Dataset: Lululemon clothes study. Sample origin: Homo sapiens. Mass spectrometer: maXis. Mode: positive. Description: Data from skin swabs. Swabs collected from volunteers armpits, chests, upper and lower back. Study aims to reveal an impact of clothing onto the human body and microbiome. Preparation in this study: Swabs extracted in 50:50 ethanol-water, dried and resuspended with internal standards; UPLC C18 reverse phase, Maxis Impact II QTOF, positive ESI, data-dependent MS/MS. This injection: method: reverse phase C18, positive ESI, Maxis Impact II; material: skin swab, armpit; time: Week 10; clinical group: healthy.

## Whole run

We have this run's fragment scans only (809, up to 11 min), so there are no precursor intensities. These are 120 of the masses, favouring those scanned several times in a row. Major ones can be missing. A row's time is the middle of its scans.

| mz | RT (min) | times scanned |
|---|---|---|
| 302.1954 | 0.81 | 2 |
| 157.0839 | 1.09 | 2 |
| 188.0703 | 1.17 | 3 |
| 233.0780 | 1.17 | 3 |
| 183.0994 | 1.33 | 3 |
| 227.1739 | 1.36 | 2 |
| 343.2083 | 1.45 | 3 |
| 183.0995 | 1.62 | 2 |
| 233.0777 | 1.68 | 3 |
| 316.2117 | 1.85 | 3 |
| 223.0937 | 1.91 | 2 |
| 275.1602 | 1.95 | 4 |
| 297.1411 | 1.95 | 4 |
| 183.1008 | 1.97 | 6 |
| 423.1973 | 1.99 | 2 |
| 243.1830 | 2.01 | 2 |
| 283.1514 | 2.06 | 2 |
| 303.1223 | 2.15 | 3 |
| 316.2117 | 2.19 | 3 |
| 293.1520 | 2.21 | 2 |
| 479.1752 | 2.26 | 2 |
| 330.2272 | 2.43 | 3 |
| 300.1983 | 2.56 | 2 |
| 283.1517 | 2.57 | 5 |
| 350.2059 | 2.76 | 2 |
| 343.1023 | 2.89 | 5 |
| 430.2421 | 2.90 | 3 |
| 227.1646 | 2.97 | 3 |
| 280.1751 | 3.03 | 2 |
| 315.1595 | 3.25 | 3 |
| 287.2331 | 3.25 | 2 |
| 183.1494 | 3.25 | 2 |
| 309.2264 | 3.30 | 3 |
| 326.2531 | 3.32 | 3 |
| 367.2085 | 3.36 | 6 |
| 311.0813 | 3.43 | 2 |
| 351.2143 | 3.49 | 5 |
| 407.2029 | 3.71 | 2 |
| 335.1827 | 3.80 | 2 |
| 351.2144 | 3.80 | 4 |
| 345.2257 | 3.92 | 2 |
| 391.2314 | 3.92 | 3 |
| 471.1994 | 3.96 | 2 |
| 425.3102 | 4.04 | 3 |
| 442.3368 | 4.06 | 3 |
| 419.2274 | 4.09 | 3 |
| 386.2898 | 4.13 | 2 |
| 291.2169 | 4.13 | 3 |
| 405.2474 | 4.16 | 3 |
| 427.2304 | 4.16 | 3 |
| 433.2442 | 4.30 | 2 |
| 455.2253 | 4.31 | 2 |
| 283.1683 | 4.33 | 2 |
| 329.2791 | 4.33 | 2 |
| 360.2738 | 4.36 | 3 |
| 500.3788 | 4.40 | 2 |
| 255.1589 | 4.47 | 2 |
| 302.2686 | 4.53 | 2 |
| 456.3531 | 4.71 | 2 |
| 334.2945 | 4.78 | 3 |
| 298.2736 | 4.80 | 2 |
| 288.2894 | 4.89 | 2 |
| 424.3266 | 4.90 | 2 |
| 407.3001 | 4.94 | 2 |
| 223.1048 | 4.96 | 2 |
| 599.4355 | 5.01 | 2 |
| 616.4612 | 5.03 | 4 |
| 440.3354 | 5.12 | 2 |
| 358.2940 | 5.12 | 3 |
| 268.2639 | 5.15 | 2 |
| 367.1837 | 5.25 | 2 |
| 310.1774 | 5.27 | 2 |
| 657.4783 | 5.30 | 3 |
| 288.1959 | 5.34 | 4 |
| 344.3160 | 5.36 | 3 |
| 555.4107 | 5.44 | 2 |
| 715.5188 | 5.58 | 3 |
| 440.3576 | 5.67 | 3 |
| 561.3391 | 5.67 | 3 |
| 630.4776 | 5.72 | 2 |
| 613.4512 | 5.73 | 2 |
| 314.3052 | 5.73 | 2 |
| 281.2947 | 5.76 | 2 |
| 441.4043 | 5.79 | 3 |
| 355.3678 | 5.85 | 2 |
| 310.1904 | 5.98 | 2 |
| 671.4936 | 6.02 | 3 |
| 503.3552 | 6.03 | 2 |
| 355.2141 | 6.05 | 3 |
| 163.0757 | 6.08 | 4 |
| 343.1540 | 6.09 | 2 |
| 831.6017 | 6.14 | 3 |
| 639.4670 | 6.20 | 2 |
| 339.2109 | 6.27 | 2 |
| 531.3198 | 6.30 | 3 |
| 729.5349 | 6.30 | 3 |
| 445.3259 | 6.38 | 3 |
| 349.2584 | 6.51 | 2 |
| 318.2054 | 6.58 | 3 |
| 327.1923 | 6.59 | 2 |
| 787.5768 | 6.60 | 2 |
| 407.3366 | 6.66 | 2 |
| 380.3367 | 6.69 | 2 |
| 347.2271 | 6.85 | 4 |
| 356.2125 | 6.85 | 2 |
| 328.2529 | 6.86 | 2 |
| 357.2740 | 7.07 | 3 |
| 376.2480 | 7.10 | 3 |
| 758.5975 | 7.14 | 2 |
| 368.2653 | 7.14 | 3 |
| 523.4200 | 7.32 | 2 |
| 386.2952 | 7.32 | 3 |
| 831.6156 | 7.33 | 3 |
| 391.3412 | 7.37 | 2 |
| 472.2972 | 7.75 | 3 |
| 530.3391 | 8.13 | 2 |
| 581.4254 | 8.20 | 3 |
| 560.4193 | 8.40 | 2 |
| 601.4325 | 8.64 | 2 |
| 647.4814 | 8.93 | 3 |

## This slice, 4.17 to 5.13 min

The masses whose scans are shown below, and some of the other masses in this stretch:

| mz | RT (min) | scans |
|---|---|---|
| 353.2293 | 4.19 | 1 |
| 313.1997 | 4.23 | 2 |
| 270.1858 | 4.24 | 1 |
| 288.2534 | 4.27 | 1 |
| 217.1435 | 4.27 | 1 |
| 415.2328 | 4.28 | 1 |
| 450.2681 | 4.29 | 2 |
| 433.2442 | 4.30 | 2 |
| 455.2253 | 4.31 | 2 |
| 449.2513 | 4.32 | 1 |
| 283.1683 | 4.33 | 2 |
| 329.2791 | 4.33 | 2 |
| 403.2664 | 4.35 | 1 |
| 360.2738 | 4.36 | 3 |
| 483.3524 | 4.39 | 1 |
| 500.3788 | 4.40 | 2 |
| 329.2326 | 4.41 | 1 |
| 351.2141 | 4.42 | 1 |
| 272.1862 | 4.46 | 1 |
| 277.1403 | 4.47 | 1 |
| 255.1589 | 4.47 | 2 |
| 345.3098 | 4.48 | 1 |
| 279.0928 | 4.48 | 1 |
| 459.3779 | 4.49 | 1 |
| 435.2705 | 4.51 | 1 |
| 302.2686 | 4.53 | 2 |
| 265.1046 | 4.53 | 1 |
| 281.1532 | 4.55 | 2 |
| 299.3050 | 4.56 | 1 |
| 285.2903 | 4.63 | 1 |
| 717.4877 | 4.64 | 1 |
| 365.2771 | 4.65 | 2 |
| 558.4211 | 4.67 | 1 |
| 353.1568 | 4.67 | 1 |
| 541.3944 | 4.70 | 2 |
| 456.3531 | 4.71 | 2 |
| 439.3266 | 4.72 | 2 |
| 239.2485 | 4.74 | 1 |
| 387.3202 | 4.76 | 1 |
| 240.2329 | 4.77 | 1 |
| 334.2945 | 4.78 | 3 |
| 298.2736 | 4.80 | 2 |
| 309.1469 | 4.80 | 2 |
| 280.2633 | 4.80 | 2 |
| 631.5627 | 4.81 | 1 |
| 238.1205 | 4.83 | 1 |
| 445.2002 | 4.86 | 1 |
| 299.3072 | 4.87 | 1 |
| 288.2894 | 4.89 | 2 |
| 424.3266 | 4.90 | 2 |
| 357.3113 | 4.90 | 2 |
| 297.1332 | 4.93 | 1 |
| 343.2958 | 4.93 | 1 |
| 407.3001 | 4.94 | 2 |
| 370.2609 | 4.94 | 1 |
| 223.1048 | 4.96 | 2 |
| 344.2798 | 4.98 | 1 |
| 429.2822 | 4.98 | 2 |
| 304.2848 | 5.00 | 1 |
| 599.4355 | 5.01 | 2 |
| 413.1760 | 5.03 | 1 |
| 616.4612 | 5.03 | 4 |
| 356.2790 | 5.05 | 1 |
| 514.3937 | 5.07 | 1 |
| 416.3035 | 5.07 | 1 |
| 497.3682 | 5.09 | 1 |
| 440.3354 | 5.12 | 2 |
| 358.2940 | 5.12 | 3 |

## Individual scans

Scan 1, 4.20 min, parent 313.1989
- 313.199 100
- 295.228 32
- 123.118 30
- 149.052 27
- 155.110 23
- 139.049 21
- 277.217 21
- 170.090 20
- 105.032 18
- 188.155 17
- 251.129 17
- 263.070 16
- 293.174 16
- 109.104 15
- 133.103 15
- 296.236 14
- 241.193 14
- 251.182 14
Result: Ion formula C15H30NaO5+; adduct and structure open. Another ion of the same compound would help confirm this. Some main peaks are unassigned, so the spectrum may be mixed.

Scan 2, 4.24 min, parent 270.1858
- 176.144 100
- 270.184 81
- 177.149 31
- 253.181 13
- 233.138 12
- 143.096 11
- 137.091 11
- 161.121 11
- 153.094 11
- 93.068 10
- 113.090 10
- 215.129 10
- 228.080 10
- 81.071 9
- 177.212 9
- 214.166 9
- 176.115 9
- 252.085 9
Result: Ion formula probably C18H24NO+.
Peaks: 81.071 C6H9+; 93.068 C7H9+; 176.144 C12H18N+ (loss of C6H6O); 270.184 precursor

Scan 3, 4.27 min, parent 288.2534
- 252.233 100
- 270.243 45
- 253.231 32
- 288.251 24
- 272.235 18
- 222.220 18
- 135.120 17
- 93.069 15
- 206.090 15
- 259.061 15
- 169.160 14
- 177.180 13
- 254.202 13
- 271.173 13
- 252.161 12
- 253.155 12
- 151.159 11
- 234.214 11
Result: Ion formula probably C16H34NO3+.

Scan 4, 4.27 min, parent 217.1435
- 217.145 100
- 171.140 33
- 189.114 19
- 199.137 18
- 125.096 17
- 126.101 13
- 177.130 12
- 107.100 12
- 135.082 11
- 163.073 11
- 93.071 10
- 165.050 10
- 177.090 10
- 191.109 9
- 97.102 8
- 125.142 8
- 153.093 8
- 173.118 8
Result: Ion C11H21O4+, likely [M+H]+ of C11H20O4; structure open.

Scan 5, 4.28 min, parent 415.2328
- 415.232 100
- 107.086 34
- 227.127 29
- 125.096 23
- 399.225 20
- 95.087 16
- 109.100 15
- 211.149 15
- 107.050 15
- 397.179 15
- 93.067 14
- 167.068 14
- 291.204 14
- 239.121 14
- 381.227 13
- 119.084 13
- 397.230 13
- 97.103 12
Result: Ion formula C21H35O8+; adduct and structure open. A better scan would help confirm this.

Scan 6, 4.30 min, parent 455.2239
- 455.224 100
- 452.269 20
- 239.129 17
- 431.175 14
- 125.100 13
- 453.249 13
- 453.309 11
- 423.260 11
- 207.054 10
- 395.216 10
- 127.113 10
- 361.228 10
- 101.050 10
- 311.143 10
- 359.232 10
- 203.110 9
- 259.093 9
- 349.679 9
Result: Ion formula C21H36NaO9+; adduct and structure open. Another ion of the same compound would help confirm this.

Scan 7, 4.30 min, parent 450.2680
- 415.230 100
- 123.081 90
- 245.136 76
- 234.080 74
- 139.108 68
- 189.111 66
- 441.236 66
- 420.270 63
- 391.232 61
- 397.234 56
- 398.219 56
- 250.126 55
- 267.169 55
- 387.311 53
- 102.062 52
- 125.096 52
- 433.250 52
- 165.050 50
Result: Ion formula C21H40NO9+; adduct and structure open. A better scan would help confirm this.

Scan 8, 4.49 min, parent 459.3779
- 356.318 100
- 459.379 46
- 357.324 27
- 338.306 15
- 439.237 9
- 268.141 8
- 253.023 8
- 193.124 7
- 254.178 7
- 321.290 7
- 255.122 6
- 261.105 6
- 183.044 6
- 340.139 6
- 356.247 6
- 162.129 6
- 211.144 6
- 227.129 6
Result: Candidate ion formulas, none certain: C25H51N2O5+, score 0.19.

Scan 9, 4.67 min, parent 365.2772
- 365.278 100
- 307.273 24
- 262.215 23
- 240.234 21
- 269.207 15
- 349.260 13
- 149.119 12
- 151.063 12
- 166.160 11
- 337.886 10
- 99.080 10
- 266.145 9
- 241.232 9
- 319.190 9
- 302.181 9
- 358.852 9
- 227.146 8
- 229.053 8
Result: [M+Na]+ of C19H38N2O3: Lauramidopropyl betaine, CCCCCCCCCCCC(=O)NCCC[N+](C)(C)CC(=O)[O-], or an isomer much like it.

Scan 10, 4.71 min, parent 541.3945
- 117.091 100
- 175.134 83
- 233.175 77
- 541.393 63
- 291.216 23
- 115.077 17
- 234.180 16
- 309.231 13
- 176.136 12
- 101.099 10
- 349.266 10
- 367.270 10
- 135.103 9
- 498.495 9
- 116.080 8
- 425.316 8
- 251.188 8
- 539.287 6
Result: Likely PPG (9), CC(O)COC(C)COC(C)COC(C)COC(C)COC(C)COC(C)COC(C)COC(C)CO (C27H56O10, [M+H]+). Likely class: Organooxygen compounds.
Structure candidates for C27H56O10 [M+H]+, most likely first: PPG (9), CC(O)COC(C)COC(C)COC(C)COC(C)COC(C)COC(C)COC(C)COC(C)CO 0.79; none of these 0.21
Peaks: 115.077 C6H11O2+; 117.091 C6H13O2+; 135.103 C6H15O3+; 175.134 C9H19O3+; 233.175 C12H25O4+; 251.188 C12H27O5+; 291.216 C15H31O5+; 309.231 C15H33O6+; 367.270 C18H39O7+; 425.316 C21H45O8+; 541.393 precursor

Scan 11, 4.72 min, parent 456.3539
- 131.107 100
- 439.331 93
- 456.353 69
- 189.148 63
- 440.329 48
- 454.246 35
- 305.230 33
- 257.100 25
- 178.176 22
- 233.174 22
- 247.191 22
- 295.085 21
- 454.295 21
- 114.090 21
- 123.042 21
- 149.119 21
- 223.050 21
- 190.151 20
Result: Mass differences fit NH3 to 439.331.

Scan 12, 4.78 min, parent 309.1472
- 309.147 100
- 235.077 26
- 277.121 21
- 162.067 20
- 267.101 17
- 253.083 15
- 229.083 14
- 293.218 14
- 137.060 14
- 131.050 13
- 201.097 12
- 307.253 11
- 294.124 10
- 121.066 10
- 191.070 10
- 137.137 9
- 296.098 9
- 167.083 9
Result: Ion formula probably C20H21O3+. A better scan would help confirm this.

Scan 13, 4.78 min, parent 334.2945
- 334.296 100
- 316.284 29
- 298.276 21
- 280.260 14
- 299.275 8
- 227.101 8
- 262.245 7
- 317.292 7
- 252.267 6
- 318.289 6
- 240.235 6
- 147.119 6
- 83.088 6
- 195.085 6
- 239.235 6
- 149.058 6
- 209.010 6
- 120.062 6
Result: Ion formula probably C18H40NO4+.

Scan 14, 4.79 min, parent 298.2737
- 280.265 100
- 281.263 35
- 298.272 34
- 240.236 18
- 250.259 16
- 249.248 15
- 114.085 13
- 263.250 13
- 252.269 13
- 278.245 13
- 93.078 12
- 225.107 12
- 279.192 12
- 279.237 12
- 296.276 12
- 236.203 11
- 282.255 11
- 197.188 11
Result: Ion formula C18H36NO2+; adduct and structure open.

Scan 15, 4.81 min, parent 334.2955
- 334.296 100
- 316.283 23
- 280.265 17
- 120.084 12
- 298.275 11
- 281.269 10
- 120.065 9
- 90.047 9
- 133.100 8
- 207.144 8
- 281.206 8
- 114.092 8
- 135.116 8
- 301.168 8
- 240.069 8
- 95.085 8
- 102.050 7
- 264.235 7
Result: Ion formula probably C18H40NO4+. Another ion of the same compound would help confirm this.
Peaks: 95.085 C7H11+; 114.092 C6H12NO+; 120.065 C4H10NO3+; 133.100 C10H13+; 135.116 C10H15+; 264.235 C17H30NO+; 280.265 C18H34NO+ (loss of 3 H2O); 298.275 C18H36NO2+ (loss of 2 H2O); 316.283 C18H38NO3+ (loss of H2O); 334.296 precursor

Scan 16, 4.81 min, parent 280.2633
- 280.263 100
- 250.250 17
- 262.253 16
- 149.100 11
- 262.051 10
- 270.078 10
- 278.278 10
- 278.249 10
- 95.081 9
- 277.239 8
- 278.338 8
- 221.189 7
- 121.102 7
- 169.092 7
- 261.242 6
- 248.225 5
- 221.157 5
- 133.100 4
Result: Ion formula probably C18H34NO+. A better scan would help confirm this.

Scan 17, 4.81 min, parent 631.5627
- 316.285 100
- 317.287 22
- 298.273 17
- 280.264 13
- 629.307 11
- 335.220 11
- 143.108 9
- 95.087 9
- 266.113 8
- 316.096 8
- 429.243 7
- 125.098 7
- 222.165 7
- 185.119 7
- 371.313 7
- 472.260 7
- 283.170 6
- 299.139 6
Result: Possibly a dimer of the ion at 316.285. Small ions: 143.108 C8H15O2+, 95.087 C7H11+. Candidate ion formulas, none certain: C36H75N2O6+, score 0.08.

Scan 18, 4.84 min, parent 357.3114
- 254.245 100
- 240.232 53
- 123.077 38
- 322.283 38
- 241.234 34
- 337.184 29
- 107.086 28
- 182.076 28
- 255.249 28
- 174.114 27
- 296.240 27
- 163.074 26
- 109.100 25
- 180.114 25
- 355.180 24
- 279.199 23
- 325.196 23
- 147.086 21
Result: Ion formula probably C20H41N2O3+. A better scan would help confirm this.

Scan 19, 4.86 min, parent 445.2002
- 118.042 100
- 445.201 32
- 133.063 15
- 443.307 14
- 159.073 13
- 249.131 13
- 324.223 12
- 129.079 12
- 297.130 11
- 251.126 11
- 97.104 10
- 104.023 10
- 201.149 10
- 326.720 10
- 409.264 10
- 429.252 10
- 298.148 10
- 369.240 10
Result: Unknown.

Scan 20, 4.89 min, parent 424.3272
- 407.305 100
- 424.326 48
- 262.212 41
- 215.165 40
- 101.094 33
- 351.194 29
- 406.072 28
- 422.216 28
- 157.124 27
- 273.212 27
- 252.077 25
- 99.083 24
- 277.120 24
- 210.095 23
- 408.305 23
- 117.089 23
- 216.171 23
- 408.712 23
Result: Ion formula C21H46NO7+; adduct and structure open. A better scan would help confirm this.

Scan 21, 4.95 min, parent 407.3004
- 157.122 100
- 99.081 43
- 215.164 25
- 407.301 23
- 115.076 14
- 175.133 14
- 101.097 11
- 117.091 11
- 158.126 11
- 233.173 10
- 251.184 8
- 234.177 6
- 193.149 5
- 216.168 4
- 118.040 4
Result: Ion C21H43O7+, likely [M+H]+ of C21H42O7; structure open. Likely class: Organooxygen compounds.
Structure candidates for C21H42O7 [M+H]+, most likely first: C=CCOCC(C)OCC(C)OCC(C)OCC(C)OCC(C)OCC(C)O 0.45; none of these 0.55
Peaks: 99.081 C6H11O+; 101.097 C6H13O+; 115.076 C6H11O2+; 117.091 C6H13O2+; 157.122 C9H17O2+; 175.133 C9H19O3+; 215.164 C12H23O3+; 233.173 C12H25O4+; 251.184 C12H27O5+; 407.301 precursor

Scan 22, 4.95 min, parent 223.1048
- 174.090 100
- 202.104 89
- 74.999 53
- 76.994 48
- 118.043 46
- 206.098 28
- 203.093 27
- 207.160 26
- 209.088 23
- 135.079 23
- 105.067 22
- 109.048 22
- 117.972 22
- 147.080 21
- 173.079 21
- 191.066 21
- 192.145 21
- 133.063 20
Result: Unknown.

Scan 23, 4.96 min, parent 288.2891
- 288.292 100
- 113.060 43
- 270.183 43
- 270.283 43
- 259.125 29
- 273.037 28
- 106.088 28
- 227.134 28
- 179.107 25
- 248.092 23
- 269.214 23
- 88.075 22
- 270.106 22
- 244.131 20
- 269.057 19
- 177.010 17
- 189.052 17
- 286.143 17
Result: Ion formula C17H38NO2+; adduct and structure open. Some main peaks are unassigned, so the spectrum may be mixed.

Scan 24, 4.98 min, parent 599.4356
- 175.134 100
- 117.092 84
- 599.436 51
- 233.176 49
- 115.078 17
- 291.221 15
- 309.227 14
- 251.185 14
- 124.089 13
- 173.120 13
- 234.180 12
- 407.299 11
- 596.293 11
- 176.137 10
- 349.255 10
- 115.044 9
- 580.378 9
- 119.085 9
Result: [M+H]+ of C30H62O11; probably PPG (10), CC(O)COC(C)COC(C)COC(C)COC(C)COC(C)COC(C)COC(C)COC(C)COC(C)CO or a near isomer. Likely class: Organooxygen compounds.
Structure candidates for C30H62O11 [M+H]+, most likely first: PPG (10), CC(O)COC(C)COC(C)COC(C)COC(C)COC(C)COC(C)COC(C)COC(C)COC(C)CO 0.43; CC(O)COC(C)COC(C)COC(C)COC(C)COCC(C)OCC(C)OCC(C)OCC(C)OCC(C)O 0.20; none of these 0.37
Peaks: 117.092 C6H13O2+; 119.085 C9H11+; 175.134 C9H19O3+; 233.176 C12H25O4+; 251.185 C12H27O5+; 309.227 C15H33O6+; 349.255 C18H37O6+; 407.299 C21H43O7+; 599.436 precursor

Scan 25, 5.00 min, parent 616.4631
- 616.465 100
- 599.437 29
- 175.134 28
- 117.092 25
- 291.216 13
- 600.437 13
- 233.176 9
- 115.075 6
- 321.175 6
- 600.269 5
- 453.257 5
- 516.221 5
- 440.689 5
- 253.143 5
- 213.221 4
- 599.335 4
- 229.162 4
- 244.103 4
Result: Appears at about the same time as scan 24, and together they fit one molecule, C30H62O11, as [M+H]+ there and [M+NH4]+ here. So this ion is probably C30H66NO11+.
Peaks: 115.075 C6H11O2+; 117.092 C6H13O2+; 175.134 C9H19O3+; 213.221 C14H29O+; 229.162 C16H21O+; 233.176 C12H25O4+; 244.103 C7H18NO8+; 253.143 C14H21O4+; 291.216 C15H31O5+; 599.437 C30H63O11+ (loss of NH3); 600.437 C29H62NO11+ (loss of CH4); 616.465 precursor

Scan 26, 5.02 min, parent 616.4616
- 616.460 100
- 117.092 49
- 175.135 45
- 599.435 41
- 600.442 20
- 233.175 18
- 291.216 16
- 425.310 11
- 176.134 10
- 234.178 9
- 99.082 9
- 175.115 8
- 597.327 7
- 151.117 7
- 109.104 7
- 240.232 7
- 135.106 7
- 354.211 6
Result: Comes out with scan 24, and the two masses fit one molecule, C30H62O11, as [M+H]+ there and [M+NH4]+ here. [M+NH4]+ of C30H62O11; probably PPG (10), CC(O)COC(C)COC(C)COC(C)COC(C)COC(C)COC(C)COC(C)COC(C)COC(C)CO or a near isomer.
Structure candidates for C30H62O11 [M+NH4]+, most likely first: PPG (10), CC(O)COC(C)COC(C)COC(C)COC(C)COC(C)COC(C)COC(C)COC(C)COC(C)CO 0.43; CC(O)COC(C)COC(C)COC(C)COC(C)COCC(C)OCC(C)OCC(C)OCC(C)OCC(C)O 0.04; none of these 0.53
Peaks: 99.082 C6H11O+; 117.092 C6H13O2+; 175.135 C9H19O3+; 233.175 C12H25O4+; 240.232 C15H30NO+; 291.216 C15H31O5+; 425.310 C21H45O8+; 599.435 C30H63O11+ (loss of NH3); 616.460 precursor

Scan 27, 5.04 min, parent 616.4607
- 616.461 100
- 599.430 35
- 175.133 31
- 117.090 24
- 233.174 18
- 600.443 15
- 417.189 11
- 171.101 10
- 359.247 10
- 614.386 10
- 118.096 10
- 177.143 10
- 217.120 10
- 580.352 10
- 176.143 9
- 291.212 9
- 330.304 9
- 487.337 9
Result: Appears at about the same time as scan 24, and the two masses fit one molecule, C30H62O11, as [M+H]+ there and [M+NH4]+ here. So this ion is probably C30H66NO11+.
Peaks: 117.090 C6H13O2+; 171.101 C9H15O3+; 175.133 C9H19O3+; 176.143 C12H18N+; 233.174 C12H25O4+; 291.212 C22H27+; 330.304 C19H40NO3+; 599.430 C30H63O11+ (loss of NH3); 616.461 precursor

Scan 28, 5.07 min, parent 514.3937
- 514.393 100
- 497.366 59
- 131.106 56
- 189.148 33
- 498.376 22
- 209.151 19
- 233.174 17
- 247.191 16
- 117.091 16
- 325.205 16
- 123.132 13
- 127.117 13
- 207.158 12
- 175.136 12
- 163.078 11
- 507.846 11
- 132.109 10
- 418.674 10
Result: Mass differences fit NH3 to 497.366. Candidate ion formulas, none certain: C29H56NO4S+, score 0.13.

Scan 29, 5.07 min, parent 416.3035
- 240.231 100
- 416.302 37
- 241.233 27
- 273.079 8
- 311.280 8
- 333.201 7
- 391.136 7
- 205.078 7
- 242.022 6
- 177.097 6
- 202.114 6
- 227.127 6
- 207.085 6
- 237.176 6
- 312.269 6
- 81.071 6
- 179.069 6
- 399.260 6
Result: Small ions: 81.071 C6H9+.

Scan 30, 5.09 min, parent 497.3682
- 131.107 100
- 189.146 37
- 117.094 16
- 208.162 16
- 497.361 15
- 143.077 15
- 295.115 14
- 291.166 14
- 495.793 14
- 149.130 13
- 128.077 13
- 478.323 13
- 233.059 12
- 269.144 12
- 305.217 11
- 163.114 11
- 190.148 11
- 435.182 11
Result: No annotation.

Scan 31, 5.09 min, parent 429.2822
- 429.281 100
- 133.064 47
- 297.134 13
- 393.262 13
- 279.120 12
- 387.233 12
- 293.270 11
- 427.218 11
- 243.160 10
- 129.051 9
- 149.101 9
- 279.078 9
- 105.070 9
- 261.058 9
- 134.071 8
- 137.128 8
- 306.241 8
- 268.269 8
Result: Elutes with scan 21, and together they fit one molecule, C21H42O7, as [M+H]+ there and [M+Na]+ here. From this scan alone: Mass differences fit 2 H2O to 393.262, C3H6 to 387.233.

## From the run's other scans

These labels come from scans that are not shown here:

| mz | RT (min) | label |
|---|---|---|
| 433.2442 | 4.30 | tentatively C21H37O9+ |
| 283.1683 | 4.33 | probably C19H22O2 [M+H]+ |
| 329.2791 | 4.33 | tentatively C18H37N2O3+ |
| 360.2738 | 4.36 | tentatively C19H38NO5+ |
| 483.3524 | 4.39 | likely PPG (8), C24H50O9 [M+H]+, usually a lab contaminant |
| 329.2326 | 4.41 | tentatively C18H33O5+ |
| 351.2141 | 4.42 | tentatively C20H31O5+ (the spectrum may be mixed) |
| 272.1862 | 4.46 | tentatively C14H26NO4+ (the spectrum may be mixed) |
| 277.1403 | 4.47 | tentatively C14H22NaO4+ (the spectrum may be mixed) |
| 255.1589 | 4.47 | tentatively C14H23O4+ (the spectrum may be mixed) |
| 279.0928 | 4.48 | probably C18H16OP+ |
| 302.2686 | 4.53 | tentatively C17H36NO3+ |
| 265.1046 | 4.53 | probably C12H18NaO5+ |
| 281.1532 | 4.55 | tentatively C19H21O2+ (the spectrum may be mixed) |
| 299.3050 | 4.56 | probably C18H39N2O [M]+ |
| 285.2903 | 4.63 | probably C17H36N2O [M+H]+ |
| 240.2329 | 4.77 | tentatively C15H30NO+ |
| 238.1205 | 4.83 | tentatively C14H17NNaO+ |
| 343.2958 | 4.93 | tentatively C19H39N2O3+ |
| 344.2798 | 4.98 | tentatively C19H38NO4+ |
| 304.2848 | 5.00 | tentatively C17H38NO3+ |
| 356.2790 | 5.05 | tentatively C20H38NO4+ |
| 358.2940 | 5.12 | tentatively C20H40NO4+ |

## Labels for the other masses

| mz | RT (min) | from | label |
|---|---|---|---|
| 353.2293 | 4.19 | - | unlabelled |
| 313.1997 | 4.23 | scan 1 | probably C15H30NaO5+ (the spectrum may be mixed) |
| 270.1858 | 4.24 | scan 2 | tentatively C18H24NO+ |
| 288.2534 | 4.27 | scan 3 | tentatively C16H34NO3+ |
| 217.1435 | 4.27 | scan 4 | probably C11H20O4 [M+H]+ |
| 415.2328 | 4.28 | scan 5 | probably C21H35O8+ |
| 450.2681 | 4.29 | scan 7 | probably C21H40NO9+ |
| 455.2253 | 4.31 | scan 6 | probably C21H36NaO9+ |
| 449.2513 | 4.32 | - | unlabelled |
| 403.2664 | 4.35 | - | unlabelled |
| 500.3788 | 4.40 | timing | probably [M+NH4]+ of the molecule that gives 483.3524 (likely PPG (8)), usually a lab contaminant |
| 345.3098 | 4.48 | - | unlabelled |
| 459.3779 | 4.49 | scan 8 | unlabelled |
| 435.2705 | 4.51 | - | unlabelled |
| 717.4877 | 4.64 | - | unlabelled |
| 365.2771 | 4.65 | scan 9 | likely Lauramidopropyl betaine or an isomer, C19H38N2O3 [M+Na]+, usually a lab contaminant |
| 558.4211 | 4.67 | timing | probably [M+NH4]+ of the molecule that gives 541.3944 (likely PPG (9)), usually a lab contaminant |
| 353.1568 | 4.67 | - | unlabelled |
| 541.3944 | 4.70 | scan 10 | likely PPG (9), C27H56O10 [M+H]+, usually a lab contaminant |
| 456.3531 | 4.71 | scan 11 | unlabelled |
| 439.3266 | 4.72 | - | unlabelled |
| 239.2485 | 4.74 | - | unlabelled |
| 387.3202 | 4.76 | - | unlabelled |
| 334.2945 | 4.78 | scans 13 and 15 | tentatively C18H40NO4+ |
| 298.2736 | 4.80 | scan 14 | probably C18H36NO2+ |
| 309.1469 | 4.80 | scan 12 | tentatively C20H21O3+ |
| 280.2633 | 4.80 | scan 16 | tentatively C18H34NO+ |
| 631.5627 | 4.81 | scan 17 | unlabelled |
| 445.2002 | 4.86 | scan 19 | unlabelled |
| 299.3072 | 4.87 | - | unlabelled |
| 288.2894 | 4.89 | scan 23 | probably C17H38NO2+ (the spectrum may be mixed) |
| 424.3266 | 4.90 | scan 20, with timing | probably [M+NH4]+ of the molecule that gives 407.3001 (C21H42O7) |
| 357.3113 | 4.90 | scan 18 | tentatively C20H41N2O3+ |
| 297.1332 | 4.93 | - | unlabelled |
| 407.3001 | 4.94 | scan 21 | probably C21H42O7 [M+H]+ |
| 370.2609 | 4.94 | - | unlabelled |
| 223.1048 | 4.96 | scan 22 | unlabelled |
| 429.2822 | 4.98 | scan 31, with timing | probably [M+Na]+ of the molecule that gives 407.3001 (C21H42O7) |
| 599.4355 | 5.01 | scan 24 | likely PPG (10) or an isomer, C30H62O11 [M+H]+, usually a lab contaminant |
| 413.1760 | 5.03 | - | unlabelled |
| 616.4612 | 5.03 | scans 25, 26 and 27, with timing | probably [M+NH4]+ of the molecule that gives 599.4355 (likely PPG (10) or an isomer), usually a lab contaminant |
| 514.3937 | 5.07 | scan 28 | unlabelled |
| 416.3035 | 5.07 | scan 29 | unlabelled |
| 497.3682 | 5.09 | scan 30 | unlabelled |
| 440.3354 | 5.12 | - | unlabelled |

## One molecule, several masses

- At 4.39 min, 2 masses probably come from one molecule, likely PPG (8) (C24H50O9), usually a lab contaminant: 483.3524 [M+H]+ and 500.3788 [M+NH4]+.
- At 4.70 min, 2 masses probably come from one molecule, likely PPG (9) (C27H56O10), usually a lab contaminant: 541.3944 [M+H]+ and 558.4211 [M+NH4]+.
- At 4.94 min, 3 masses probably come from one molecule, C21H42O7: 407.3001 [M+H]+, 429.2822 [M+Na]+ and 424.3266 [M+NH4]+.
- At 5.01 min, 2 masses probably come from one molecule, likely PPG (10) or an isomer (C30H62O11), usually a lab contaminant: 599.4355 [M+H]+ and 616.4612 [M+NH4]+.